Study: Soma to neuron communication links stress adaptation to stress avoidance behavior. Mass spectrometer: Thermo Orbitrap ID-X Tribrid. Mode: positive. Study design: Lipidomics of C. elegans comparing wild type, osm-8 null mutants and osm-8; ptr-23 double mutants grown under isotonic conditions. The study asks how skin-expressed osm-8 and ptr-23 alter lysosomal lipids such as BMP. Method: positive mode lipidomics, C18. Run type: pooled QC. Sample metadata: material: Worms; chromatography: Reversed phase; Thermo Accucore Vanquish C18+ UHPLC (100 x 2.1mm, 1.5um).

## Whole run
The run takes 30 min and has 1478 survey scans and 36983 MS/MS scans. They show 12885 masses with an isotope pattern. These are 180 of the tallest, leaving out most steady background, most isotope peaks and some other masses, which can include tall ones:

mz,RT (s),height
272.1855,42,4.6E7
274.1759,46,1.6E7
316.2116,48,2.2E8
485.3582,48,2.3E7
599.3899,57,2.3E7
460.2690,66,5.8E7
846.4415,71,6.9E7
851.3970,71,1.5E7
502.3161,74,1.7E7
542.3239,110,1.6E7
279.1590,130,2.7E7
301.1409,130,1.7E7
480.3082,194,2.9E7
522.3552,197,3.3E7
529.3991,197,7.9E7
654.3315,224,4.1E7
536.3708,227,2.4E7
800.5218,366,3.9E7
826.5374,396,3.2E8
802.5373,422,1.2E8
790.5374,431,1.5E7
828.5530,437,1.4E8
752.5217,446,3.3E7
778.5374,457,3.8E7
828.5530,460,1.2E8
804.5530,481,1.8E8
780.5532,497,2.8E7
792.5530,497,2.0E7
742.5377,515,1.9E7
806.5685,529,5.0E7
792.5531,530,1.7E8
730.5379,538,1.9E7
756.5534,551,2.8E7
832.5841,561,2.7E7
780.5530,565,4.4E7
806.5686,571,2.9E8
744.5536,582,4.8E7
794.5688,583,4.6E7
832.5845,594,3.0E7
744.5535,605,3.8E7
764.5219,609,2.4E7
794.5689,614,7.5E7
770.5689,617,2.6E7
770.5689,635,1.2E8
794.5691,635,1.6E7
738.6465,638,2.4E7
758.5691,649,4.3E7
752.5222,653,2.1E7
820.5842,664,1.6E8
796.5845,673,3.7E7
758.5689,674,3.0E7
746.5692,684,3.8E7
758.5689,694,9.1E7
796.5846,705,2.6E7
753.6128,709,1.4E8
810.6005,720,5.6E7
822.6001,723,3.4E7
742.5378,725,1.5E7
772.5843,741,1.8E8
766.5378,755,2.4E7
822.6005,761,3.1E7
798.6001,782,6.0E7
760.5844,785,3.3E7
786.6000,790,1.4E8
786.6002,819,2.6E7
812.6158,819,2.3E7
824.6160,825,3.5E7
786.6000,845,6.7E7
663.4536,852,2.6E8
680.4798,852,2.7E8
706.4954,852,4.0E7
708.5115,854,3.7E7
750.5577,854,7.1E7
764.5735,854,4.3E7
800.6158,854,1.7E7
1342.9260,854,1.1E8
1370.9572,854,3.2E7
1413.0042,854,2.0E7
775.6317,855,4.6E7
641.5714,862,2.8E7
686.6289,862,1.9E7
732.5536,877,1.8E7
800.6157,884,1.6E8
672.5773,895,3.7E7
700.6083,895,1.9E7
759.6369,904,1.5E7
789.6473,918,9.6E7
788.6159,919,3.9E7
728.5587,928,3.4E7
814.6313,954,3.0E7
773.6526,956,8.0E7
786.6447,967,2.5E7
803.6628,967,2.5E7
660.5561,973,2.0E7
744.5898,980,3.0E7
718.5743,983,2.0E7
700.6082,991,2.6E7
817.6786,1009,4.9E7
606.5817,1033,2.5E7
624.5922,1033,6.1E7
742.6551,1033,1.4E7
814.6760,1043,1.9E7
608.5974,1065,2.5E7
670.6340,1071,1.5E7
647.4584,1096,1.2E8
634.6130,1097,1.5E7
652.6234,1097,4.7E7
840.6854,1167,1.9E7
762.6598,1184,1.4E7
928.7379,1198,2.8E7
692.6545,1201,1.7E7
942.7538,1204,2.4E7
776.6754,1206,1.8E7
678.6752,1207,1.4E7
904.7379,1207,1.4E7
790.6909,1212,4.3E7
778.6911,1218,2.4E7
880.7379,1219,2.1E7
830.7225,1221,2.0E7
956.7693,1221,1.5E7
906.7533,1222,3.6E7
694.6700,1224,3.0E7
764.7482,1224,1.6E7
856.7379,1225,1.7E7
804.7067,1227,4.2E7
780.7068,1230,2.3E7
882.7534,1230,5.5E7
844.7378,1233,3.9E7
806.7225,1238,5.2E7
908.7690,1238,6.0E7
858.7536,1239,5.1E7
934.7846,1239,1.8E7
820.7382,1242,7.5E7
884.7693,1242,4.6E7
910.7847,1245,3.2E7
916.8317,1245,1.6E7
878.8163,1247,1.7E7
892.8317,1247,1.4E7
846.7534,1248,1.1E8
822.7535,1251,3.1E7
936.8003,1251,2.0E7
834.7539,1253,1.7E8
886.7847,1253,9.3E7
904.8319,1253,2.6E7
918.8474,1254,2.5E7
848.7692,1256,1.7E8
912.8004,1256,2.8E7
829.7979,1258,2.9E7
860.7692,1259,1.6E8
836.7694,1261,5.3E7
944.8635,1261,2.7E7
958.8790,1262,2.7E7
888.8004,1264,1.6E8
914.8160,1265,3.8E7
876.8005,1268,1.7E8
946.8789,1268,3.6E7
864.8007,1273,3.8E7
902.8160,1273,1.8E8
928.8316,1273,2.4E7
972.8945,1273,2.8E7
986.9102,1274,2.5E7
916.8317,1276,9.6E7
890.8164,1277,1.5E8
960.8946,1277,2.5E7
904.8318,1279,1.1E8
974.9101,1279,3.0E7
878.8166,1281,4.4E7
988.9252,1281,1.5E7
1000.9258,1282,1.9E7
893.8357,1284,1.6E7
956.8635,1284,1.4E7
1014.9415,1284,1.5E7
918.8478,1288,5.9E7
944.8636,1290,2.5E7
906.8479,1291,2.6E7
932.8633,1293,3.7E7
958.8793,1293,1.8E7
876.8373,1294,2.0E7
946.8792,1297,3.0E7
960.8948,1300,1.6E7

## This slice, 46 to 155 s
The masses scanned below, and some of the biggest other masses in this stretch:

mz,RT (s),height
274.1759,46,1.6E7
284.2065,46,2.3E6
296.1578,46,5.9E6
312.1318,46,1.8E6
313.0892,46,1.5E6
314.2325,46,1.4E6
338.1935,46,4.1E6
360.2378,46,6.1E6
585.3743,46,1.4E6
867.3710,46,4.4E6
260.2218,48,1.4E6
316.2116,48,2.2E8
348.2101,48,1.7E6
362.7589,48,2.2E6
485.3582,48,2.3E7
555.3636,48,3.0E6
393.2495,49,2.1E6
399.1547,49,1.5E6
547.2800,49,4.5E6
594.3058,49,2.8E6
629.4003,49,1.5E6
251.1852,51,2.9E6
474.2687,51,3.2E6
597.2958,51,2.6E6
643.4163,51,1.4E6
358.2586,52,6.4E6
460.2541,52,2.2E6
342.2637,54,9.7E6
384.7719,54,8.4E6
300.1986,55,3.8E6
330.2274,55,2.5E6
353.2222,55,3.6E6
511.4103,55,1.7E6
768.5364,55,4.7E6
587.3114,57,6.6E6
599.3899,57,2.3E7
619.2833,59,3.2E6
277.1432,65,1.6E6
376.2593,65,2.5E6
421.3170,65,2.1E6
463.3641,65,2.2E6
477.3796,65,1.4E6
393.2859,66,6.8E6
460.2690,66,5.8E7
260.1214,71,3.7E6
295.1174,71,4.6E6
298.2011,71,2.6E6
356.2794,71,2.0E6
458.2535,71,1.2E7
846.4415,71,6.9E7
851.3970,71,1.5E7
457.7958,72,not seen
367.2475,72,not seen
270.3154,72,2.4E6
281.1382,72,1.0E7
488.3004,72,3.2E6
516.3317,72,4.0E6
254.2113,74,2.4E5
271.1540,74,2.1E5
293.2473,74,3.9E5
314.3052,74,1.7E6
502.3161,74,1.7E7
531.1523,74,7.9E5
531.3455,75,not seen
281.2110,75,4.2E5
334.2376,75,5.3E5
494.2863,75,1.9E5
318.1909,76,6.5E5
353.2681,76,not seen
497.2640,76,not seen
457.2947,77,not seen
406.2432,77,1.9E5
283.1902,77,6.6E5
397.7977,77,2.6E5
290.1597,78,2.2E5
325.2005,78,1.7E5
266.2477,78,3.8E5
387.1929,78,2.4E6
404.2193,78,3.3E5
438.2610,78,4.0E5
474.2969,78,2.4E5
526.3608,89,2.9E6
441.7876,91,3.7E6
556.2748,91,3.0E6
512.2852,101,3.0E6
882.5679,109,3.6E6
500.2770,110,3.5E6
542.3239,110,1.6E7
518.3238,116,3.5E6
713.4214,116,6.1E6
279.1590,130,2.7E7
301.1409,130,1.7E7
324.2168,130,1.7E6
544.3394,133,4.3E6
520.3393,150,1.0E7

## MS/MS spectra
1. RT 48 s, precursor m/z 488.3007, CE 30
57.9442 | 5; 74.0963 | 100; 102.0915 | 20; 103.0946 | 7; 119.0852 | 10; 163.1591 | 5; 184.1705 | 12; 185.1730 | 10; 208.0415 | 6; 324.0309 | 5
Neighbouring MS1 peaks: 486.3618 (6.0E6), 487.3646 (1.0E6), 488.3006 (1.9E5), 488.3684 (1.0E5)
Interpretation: Best ion formula, uncertain: C28H42NO6+. A better scan would help confirm this.
Peaks: m/z 119.0852 C9H11+; m/z 102.0915 C5H12NO+; m/z 74.0963 C4H12N+

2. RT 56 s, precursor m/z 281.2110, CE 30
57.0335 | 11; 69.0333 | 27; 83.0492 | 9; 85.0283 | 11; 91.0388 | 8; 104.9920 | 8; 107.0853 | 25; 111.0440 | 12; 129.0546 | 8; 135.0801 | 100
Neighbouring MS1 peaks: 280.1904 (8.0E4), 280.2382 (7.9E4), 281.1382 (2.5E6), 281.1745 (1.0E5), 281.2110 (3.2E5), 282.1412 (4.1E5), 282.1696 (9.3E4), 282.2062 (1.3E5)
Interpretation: Best ion formula, uncertain: C17H29O3+. The spectrum may be mixed.
Chance of each structure for C17H28O3 [M+H]+: Dihydropanaxacol, CCCCCCCC(O)C(O)CC#CC#CC(O)CC (0.12); other (0.88)
Peaks: m/z 135.0801 C9H11O+; m/z 129.0546 C6H9O3+; m/z 111.0440 C6H7O2+; m/z 107.0853 C8H11+; m/z 91.0388 C3H7O3+; m/z 85.0283 C4H5O2+; m/z 83.0492 C5H7O+; m/z 69.0333 C4H5O+; m/z 57.0335 C3H5O+

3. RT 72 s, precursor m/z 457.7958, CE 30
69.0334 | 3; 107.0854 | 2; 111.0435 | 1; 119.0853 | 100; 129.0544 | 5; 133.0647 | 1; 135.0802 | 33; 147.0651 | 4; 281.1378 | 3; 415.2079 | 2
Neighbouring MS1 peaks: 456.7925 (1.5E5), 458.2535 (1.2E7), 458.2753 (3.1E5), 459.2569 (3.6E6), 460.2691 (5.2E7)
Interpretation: Small ions: 135.0802 C9H11O+, 119.0853 C9H11+. No formula scored well. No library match.

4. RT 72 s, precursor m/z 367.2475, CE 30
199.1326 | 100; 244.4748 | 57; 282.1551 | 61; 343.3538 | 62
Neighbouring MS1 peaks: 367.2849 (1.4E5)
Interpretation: Best ion formula, uncertain: C21H35O5+. This ion alone may not settle the call. Some main peaks are unassigned, so the spectrum may be mixed.

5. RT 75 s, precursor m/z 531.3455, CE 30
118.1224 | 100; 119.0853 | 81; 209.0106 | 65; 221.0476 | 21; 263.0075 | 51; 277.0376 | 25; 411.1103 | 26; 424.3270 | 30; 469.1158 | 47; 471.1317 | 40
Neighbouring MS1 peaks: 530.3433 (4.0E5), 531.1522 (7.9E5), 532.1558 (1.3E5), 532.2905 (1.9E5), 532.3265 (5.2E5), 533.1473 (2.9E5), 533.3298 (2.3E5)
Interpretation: Small ions: 119.0853 C9H11+, 118.1224 C6H16NO+. No formula scored well. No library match.

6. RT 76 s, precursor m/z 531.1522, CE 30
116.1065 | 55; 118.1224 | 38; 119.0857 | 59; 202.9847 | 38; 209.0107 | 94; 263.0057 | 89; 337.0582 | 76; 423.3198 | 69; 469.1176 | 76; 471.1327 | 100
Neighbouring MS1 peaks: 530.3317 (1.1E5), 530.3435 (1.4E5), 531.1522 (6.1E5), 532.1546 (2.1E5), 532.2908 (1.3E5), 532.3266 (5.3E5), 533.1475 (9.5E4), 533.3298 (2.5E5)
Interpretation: Small ions: 119.0857 C9H11+, 118.1224 C6H16NO+, 116.1065 C6H14NO+. No formula scored well. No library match.

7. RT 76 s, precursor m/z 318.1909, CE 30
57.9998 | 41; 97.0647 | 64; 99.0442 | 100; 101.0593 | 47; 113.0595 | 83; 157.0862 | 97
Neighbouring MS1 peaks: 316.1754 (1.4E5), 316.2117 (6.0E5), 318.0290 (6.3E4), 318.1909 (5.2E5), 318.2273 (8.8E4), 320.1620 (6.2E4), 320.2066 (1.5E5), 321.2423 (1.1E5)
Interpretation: C15H28NO6+; most likely C15H24O6 as [M+NH4]+. No structure assigned.
Peaks: m/z 157.0862 C8H13O3+; m/z 113.0595 C6H9O2+; m/z 101.0593 C5H9O2+; m/z 99.0442 C5H7O2+; m/z 97.0647 C6H9O+

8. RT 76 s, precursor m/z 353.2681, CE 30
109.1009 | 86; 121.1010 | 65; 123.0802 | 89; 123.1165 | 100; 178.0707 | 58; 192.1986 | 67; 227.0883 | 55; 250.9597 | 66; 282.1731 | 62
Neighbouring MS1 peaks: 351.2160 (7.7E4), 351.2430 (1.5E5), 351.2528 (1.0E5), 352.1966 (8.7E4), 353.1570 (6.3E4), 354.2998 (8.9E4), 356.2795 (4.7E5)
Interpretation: Composition C21H37O4+; not identified further. A better scan would help confirm this.
Chance of each structure for C21H36O4 [M+H]+: Montanol, CC(=CC(=O)C(C)CCCC1(C)OCC(=CCO)CCC1O)C(C)C (0.25); C=C(CC(=O)C(C)CCCC1(C)OCC(=CCO)CCC1O)C(C)C (0.12); C=C(CC(=O)C(C)CCCC1(C)OC1CCC(=CCO)CO)C(C)C (0.07); CC(C)=C(C)CC(=O)C(C)CCCC1(C)OC1CCC(=CCO)CO (0.06); other (0.50)
Peaks: m/z 123.1165 C9H15+; m/z 123.0802 C8H11O+; m/z 121.1010 C9H13+; m/z 109.1009 C8H13+

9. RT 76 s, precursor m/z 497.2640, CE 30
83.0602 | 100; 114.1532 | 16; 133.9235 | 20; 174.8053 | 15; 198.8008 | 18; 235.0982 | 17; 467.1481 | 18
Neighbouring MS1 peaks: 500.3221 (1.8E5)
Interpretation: Small ions: 83.0602 C4H7N2+. Candidate ion formulas, none certain: C28H37N2O6+, score 0.09. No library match.

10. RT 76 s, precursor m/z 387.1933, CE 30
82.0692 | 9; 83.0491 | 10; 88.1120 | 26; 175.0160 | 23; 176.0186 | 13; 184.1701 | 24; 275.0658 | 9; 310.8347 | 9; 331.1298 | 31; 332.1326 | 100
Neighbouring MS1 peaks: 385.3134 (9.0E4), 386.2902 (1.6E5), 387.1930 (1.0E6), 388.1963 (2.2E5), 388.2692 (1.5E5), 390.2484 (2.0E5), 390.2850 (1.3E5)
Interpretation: Neutral losses: C4H8 to 331.1298. Small ions: 88.1120 C5H14N+, 83.0491 C5H7O+. No formula scored well. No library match.

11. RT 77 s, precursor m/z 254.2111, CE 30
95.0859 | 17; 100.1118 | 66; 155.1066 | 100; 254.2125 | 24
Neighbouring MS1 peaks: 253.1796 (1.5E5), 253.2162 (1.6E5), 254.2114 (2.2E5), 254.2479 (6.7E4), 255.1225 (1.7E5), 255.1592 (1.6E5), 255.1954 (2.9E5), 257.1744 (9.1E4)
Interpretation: Best ion formula, uncertain: C15H28NO2+.
Peaks: m/z 254.2125 precursor; m/z 155.1066 C9H15O2+; m/z 100.1118 C6H14N+; m/z 95.0859 C7H11+

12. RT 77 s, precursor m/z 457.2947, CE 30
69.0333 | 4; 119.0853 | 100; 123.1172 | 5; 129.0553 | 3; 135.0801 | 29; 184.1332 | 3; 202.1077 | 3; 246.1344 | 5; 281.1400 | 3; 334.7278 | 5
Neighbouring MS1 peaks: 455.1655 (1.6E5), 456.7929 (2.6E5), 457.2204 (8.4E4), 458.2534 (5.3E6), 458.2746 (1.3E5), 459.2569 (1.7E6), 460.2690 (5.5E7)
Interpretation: Small ions: 135.0801 C9H11O+, 119.0853 C9H11+. No formula scored well. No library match.

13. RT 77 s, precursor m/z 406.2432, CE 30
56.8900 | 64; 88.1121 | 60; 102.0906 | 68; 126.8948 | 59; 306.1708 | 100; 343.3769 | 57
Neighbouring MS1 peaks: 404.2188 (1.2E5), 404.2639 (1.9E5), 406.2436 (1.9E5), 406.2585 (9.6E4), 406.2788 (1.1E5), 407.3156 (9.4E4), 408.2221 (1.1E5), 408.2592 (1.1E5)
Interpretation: Best ion formula, uncertain: C19H36NO8+. A better scan would help confirm this. The spectrum may be mixed.

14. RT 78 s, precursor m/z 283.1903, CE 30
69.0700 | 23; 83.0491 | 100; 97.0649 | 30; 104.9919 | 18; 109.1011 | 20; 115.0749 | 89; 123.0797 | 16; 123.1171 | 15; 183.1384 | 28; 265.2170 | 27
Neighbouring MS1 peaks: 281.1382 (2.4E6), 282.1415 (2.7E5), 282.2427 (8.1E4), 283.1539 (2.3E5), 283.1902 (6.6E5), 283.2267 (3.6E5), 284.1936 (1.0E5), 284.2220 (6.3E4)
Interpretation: C16H27O4+; most likely C16H26O4 as [M+H]+. No structure assigned.
Peaks: m/z 183.1384 C11H19O2+; m/z 123.1171 C9H15+; m/z 123.0797 C8H11O+; m/z 115.0749 C6H11O2+; m/z 109.1011 C8H13+; m/z 97.0649 C6H9O+; m/z 83.0491 C5H7O+; m/z 69.0700 C5H9+

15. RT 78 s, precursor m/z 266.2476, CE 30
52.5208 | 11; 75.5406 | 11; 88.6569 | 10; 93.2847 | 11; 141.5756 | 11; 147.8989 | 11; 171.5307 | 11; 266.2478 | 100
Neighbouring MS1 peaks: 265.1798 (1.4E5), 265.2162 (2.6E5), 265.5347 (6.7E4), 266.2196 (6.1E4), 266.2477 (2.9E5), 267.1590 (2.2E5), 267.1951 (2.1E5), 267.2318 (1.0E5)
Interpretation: Best ion formula, uncertain: C17H32NO+. A better scan would help confirm this.

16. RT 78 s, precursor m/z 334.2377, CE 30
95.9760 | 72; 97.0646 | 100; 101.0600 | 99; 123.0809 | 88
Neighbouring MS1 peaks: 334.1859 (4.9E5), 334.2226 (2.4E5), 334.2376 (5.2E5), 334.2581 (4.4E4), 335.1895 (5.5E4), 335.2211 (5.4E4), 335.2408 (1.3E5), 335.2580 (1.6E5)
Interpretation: C20H32NO3+; most likely C20H28O3 as [M+NH4]+. No structure assigned. The spectrum may be mixed.
Chance of each structure for C20H28O3 [M+NH4]+: CCC12CCC3C(CCC4=CC(=O)CCC43C)C1C(O)CC2=O (0.07); 17-hydroxy-17-methylandrost-4-ene-3,6-dione, CC12CCC(=O)C=C1C(=O)CC1C2CCC2(C)C1CCC2(C)O (0.06); CC12CCC(=O)C=C1CCC1C2CCC2(C)C(C(=O)O)CCC12 (0.05); other (0.82)
Peaks: m/z 123.0809 C8H11O+; m/z 101.0600 C5H9O2+; m/z 97.0646 C6H9O+

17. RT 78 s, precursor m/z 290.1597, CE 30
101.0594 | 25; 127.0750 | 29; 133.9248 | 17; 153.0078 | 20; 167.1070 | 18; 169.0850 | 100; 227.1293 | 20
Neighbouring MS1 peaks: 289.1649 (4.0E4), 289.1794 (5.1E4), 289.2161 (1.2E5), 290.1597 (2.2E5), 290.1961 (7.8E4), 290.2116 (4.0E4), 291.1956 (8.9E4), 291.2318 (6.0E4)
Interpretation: C13H24NO6+; most likely C13H20O6 as [M+NH4]+. No structure assigned.
Peaks: m/z 169.0850 C9H13O3+; m/z 167.1070 C10H15O2+; m/z 127.0750 C7H11O2+; m/z 101.0594 C5H9O2+

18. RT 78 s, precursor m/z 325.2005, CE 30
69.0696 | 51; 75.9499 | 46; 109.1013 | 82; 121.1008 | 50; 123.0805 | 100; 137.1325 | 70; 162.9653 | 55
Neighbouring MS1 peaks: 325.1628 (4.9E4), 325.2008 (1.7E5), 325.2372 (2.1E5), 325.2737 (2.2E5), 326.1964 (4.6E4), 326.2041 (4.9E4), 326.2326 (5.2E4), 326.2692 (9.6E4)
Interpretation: C18H29O5+; most likely C18H28O5 as [M+H]+. No structure assigned. A better scan would help confirm this. The spectrum may be mixed.
Chance of each structure for C18H28O5 [M+H]+: Hymeglusin, CC(=CC(=O)O)C=C(C)CC(C)CCCCC1OC(=O)C1CO (0.21); CC(C)=CCCC(C)=CCCC(C)=CCOC(C(=O)O)C(=O)O (0.05); CC1CCC(O)(C(C)C)C2C=C(COC(=O)CC(=O)O)CCC12 (0.03); other (0.71)
Peaks: m/z 137.1325 C10H17+; m/z 123.0805 C8H11O+; m/z 121.1008 C9H13+; m/z 109.1013 C8H13+; m/z 69.0696 C5H9+

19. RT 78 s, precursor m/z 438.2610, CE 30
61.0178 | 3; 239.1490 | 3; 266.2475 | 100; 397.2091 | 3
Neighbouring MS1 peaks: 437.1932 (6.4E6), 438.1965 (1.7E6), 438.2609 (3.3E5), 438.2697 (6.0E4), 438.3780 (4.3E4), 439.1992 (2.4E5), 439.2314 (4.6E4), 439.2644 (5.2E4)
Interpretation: Best ion formula, uncertain: C22H41KNO5+. This ion alone may not settle the call. The spectrum may be mixed.
Peaks: m/z 266.2475 C17H32NO+

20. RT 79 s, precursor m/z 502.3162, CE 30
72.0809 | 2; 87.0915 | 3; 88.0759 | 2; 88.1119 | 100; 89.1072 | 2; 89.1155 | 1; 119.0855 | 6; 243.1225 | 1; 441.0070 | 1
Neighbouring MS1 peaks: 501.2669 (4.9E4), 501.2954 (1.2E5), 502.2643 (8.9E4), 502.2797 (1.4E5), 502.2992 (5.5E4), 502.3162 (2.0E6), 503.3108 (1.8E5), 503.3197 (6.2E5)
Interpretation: Small ions: 119.0855 C9H11+, 88.1119 C5H14N+. No formula scored well. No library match.

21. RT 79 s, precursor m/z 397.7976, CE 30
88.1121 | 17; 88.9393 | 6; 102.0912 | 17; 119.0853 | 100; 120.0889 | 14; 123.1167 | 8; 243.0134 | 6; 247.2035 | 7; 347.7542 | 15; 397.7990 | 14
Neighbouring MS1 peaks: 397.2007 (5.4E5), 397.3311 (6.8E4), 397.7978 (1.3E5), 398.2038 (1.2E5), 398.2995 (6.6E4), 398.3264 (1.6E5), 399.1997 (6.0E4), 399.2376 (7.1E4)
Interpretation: Small ions: 123.1167 C9H15+, 119.0853 C9H11+, 102.0912 C5H12NO+, 88.1121 C5H14N+. No formula scored well. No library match. The spectrum may be mixed.

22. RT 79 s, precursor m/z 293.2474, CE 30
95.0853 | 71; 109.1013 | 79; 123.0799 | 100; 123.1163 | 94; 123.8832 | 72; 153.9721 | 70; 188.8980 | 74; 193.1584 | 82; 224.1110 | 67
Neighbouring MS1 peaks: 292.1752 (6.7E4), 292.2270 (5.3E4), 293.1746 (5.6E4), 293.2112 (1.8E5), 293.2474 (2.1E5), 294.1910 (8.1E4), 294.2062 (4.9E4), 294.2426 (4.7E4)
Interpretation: Best ion formula, uncertain: C19H33O2+. The spectrum may be mixed.
Peaks: m/z 193.1584 C13H21O+; m/z 123.1163 C9H15+; m/z 123.0799 C8H11O+; m/z 109.1013 C8H13+; m/z 95.0853 C7H11+

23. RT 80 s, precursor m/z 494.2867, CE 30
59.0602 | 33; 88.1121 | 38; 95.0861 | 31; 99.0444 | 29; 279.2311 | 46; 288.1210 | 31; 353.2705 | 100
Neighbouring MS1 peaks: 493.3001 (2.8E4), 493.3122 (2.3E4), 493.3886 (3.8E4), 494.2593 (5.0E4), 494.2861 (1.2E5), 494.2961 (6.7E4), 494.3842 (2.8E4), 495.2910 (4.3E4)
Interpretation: Best ion formula, uncertain: C23H45NO8P+. A better scan would help confirm this. The spectrum may be mixed.
Peaks: m/z 288.1210 C9H23NO7P+; m/z 279.2311 C18H31O2+; m/z 99.0444 C5H7O2+; m/z 95.0861 C7H11+; m/z 88.1121 C5H14N+

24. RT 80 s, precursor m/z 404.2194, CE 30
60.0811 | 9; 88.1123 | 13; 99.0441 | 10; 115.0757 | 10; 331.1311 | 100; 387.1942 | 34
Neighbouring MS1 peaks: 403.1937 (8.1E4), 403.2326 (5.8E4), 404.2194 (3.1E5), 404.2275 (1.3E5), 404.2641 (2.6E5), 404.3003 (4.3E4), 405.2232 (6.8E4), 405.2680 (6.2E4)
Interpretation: Small ions: 99.0441 C5H7O2+, 88.1123 C5H14N+, 60.0811 C3H10N+. No formula scored well. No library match. The spectrum may be mixed.

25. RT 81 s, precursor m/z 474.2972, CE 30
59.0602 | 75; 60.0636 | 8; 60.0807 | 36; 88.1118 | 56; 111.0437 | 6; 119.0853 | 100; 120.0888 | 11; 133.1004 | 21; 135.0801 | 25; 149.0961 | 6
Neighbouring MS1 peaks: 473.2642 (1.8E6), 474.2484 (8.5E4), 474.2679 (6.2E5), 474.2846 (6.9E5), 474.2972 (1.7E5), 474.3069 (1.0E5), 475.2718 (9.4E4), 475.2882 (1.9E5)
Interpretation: Small ions: 149.0961 C10H13O+, 135.0801 C9H11O+, 119.0853 C9H11+, 111.0437 C6H7O2+, 88.1118 C5H14N+, 60.0807 C3H10N+, 59.0602 C2H7N2+. No formula scored well. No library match. The spectrum may be mixed.

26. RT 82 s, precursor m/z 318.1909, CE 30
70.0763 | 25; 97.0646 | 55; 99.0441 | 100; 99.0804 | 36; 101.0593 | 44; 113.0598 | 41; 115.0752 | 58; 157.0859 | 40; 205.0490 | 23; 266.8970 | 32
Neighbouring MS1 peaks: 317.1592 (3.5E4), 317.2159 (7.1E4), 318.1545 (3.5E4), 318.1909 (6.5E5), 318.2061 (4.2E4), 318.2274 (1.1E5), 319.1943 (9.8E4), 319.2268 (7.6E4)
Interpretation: C15H28NO6+; most likely C15H24O6 as [M+NH4]+. No structure assigned.
Peaks: m/z 157.0859 C8H13O3+; m/z 115.0752 C6H11O2+; m/z 113.0598 C6H9O2+; m/z 101.0593 C5H9O2+; m/z 99.0804 C6H11O+; m/z 99.0441 C5H7O2+; m/z 97.0646 C6H9O+

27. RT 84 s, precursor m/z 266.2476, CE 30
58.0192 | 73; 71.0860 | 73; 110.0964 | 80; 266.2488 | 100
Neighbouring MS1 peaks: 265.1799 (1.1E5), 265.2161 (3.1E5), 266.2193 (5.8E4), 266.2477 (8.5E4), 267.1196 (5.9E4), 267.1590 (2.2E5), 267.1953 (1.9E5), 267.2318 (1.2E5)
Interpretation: Composition C17H32NO+; not identified further.
Peaks: m/z 266.2488 precursor; m/z 110.0964 C7H12N+; m/z 71.0860 C5H11+

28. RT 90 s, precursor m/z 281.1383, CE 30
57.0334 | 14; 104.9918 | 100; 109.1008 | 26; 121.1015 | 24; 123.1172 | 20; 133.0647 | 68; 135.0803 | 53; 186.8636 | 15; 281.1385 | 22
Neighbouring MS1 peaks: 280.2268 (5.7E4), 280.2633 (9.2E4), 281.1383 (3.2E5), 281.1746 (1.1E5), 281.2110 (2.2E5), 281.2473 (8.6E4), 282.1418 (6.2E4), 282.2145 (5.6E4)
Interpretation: Best ion formula, uncertain: C15H21O5+. The spectrum may be mixed.
Peaks: m/z 281.1385 precursor; m/z 135.0803 C9H11O+; m/z 133.0647 C9H9O+; m/z 123.1172 C9H15+; m/z 121.1015 C9H13+; m/z 109.1008 C8H13+; m/z 57.0334 C3H5O+

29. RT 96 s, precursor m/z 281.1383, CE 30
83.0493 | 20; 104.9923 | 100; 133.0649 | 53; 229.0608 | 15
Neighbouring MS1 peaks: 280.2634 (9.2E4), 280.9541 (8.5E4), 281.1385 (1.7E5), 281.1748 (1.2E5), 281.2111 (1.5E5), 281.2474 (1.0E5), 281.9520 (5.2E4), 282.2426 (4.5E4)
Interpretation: Best ion formula, uncertain: C15H21O5+. A better scan would help confirm this. Some main peaks are unassigned, so the spectrum may be mixed. The spectrum may be mixed.

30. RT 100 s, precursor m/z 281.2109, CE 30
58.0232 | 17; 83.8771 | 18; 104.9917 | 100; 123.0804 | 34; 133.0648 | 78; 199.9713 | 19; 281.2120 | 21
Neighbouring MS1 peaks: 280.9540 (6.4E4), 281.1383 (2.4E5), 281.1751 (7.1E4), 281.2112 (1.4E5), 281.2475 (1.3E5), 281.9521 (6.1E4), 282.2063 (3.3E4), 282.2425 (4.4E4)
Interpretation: Composition C17H29O3+; not identified further. A better scan would help confirm this. The spectrum may be mixed.

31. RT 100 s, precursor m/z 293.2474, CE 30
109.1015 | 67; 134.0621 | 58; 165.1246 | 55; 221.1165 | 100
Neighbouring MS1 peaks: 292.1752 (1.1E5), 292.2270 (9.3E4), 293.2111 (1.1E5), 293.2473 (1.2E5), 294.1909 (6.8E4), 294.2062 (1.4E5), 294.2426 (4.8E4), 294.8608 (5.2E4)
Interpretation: Best ion formula, uncertain: C19H33O2+. A better scan would help confirm this. Some main peaks are unassigned, so the spectrum may be mixed. The spectrum may be mixed.

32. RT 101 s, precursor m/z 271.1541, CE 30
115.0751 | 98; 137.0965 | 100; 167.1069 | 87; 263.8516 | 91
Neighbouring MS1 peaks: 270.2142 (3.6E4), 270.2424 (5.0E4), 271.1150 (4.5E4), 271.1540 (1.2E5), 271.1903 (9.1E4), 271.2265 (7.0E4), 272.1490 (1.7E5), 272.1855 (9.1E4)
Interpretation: Best ion formula, uncertain: C14H23O5+. A better scan would help confirm this. The spectrum may be mixed.
Peaks: m/z 167.1069 C10H15O2+; m/z 137.0965 C9H13O+; m/z 115.0751 C6H11O2+

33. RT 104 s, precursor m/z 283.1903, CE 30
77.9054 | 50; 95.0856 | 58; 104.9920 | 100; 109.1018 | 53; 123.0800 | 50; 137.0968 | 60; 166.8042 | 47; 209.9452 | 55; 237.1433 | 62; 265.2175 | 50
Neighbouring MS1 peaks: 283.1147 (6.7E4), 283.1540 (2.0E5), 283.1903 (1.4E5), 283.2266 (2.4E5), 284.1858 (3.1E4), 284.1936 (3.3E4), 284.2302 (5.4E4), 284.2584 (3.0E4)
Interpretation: Best ion formula, uncertain: C16H27O4+. This spectrum alone may not be enough to confirm it. Some main peaks are unassigned, so the spectrum may be mixed. The spectrum may be mixed.

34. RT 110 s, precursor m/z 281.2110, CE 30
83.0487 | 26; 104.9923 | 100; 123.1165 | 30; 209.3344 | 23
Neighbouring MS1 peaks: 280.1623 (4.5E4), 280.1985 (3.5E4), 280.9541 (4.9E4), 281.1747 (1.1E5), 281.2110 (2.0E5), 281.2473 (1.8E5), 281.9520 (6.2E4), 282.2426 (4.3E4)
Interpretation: Composition C17H29O3+; not identified further. A better scan would help confirm this. Some main peaks are unassigned, so the spectrum may be mixed. The spectrum may be mixed.

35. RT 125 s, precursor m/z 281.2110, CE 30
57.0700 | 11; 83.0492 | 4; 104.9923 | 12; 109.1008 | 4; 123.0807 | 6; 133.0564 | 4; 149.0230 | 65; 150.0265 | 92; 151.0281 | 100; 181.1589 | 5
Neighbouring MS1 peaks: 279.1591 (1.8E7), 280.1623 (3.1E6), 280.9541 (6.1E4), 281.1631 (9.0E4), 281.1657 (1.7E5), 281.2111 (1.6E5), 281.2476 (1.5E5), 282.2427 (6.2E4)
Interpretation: Small ions: 123.0807 C8H11O+, 57.0700 C4H9+. No formula scored well. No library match. The spectrum may be mixed.

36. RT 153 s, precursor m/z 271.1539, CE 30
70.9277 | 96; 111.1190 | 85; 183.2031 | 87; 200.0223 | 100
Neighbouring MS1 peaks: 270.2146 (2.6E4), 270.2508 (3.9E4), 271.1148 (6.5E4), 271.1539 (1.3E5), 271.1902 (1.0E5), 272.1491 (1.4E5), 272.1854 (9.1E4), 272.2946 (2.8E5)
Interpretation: Best ion formula, uncertain: C14H23O5+. This ion alone may not settle the call. Some main peaks are unassigned, so the spectrum may be mixed. The spectrum may be mixed.

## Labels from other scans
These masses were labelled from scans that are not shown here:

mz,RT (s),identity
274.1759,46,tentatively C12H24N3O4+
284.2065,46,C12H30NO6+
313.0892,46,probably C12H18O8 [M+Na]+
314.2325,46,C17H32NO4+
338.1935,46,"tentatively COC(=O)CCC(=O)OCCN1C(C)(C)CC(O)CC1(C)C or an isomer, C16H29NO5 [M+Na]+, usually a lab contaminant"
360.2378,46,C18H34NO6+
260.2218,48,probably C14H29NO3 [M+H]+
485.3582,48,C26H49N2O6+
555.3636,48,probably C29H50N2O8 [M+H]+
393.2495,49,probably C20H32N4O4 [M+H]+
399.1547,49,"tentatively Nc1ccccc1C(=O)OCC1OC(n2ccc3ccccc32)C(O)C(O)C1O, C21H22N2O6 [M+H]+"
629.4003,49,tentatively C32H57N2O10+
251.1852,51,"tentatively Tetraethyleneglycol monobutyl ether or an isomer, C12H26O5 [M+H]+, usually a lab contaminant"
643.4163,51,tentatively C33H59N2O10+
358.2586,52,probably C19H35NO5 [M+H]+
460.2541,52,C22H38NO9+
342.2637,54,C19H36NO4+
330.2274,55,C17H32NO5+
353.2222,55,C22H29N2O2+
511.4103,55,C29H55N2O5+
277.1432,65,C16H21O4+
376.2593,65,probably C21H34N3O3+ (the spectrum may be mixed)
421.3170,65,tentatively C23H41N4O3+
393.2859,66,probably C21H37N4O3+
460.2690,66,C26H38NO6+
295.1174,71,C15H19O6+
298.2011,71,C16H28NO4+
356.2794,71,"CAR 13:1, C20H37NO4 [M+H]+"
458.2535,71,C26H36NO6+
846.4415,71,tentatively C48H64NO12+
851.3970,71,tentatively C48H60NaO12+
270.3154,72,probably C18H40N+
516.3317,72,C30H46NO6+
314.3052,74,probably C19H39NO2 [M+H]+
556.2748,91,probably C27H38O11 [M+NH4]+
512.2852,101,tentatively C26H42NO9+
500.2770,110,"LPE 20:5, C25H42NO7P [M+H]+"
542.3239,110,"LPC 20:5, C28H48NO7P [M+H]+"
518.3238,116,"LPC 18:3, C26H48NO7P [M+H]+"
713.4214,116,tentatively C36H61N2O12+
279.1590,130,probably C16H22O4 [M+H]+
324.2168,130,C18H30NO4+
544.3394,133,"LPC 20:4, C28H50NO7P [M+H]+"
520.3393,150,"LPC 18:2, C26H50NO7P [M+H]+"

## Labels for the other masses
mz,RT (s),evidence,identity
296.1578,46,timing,probably [M+Na]+ of the molecule that gives 274.1759 (tentatively C12H23N3O4)
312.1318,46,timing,probably [M+K]+ of the molecule that gives 274.1759 (tentatively C12H23N3O4)
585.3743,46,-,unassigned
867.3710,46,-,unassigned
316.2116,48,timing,"probably [M+H]+ of the molecule that gives 338.1935 (tentatively COC(=O)CCC(=O)OCCN1C(C)(C)CC(O)CC1(C)C or an isomer), usually a lab contaminant"
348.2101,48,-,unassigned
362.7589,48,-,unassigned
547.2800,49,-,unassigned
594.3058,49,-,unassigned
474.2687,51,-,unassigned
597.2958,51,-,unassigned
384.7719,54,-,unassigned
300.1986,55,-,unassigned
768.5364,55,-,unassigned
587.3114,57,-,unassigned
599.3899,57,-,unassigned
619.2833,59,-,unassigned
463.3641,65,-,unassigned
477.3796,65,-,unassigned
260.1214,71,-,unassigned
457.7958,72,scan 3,unassigned
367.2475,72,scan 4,"tentatively C21H35O5+ (the spectrum may be mixed) (not in the survey scan, so doubtful)"
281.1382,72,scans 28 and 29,tentatively C15H21O5+ (the spectrum may be mixed)
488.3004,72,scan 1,tentatively C28H42NO6+
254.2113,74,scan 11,tentatively C15H28NO2+
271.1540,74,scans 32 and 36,tentatively C14H23O5+ (the spectrum may be mixed)
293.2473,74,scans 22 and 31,tentatively C19H33O2+ (the spectrum may be mixed)
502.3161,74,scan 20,unassigned
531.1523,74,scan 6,unassigned
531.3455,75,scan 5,unassigned
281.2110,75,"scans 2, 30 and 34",tentatively C17H29O3+ (the spectrum may be mixed)
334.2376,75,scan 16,probably C20H28O3 [M+NH4]+ (the spectrum may be mixed)
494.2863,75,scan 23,tentatively C23H45NO8P+ (the spectrum may be mixed)
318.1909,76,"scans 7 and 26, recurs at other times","probably C15H24O6 [M+NH4]+ (perhaps background, or a peak's tail)"
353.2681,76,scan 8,"probably C21H37O4+ (not in the survey scan, so doubtful)"
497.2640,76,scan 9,unassigned
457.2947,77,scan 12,unassigned
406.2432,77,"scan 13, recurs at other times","tentatively C19H36NO8+ (the spectrum may be mixed) (perhaps background, or a peak's tail)"
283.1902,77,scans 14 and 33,probably C16H26O4 [M+H]+
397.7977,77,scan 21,unassigned
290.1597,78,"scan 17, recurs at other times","probably C13H20O6 [M+NH4]+ (perhaps background, or a peak's tail)"
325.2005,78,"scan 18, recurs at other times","probably C18H28O5 [M+H]+ (the spectrum may be mixed) (perhaps background, or a peak's tail)"
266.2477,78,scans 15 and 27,tentatively C17H32NO+
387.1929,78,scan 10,unassigned
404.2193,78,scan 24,unassigned
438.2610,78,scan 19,tentatively C22H41KNO5+ (the spectrum may be mixed)
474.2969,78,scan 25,unassigned
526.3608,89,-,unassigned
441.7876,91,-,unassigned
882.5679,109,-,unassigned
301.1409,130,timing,probably [M+Na]+ of the molecule that gives 279.1590 (C16H22O4)

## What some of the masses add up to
- At 46 s, 2 masses probably come from one molecule, tentatively COC(=O)CCC(=O)OCCN1C(C)(C)CC(O)CC1(C)C or an isomer (C16H29NO5), usually a lab contaminant: 338.1935 [M+Na]+ and 316.2116 [M+H]+.
- At 46 s, 3 masses probably come from one molecule, C12H23N3O4: 274.1759 [M+H]+, 296.1578 [M+Na]+ and 312.1318 [M+K]+.
- At 130 s, 2 masses probably come from one molecule, C16H22O4: 279.1590 [M+H]+ and 301.1409 [M+Na]+.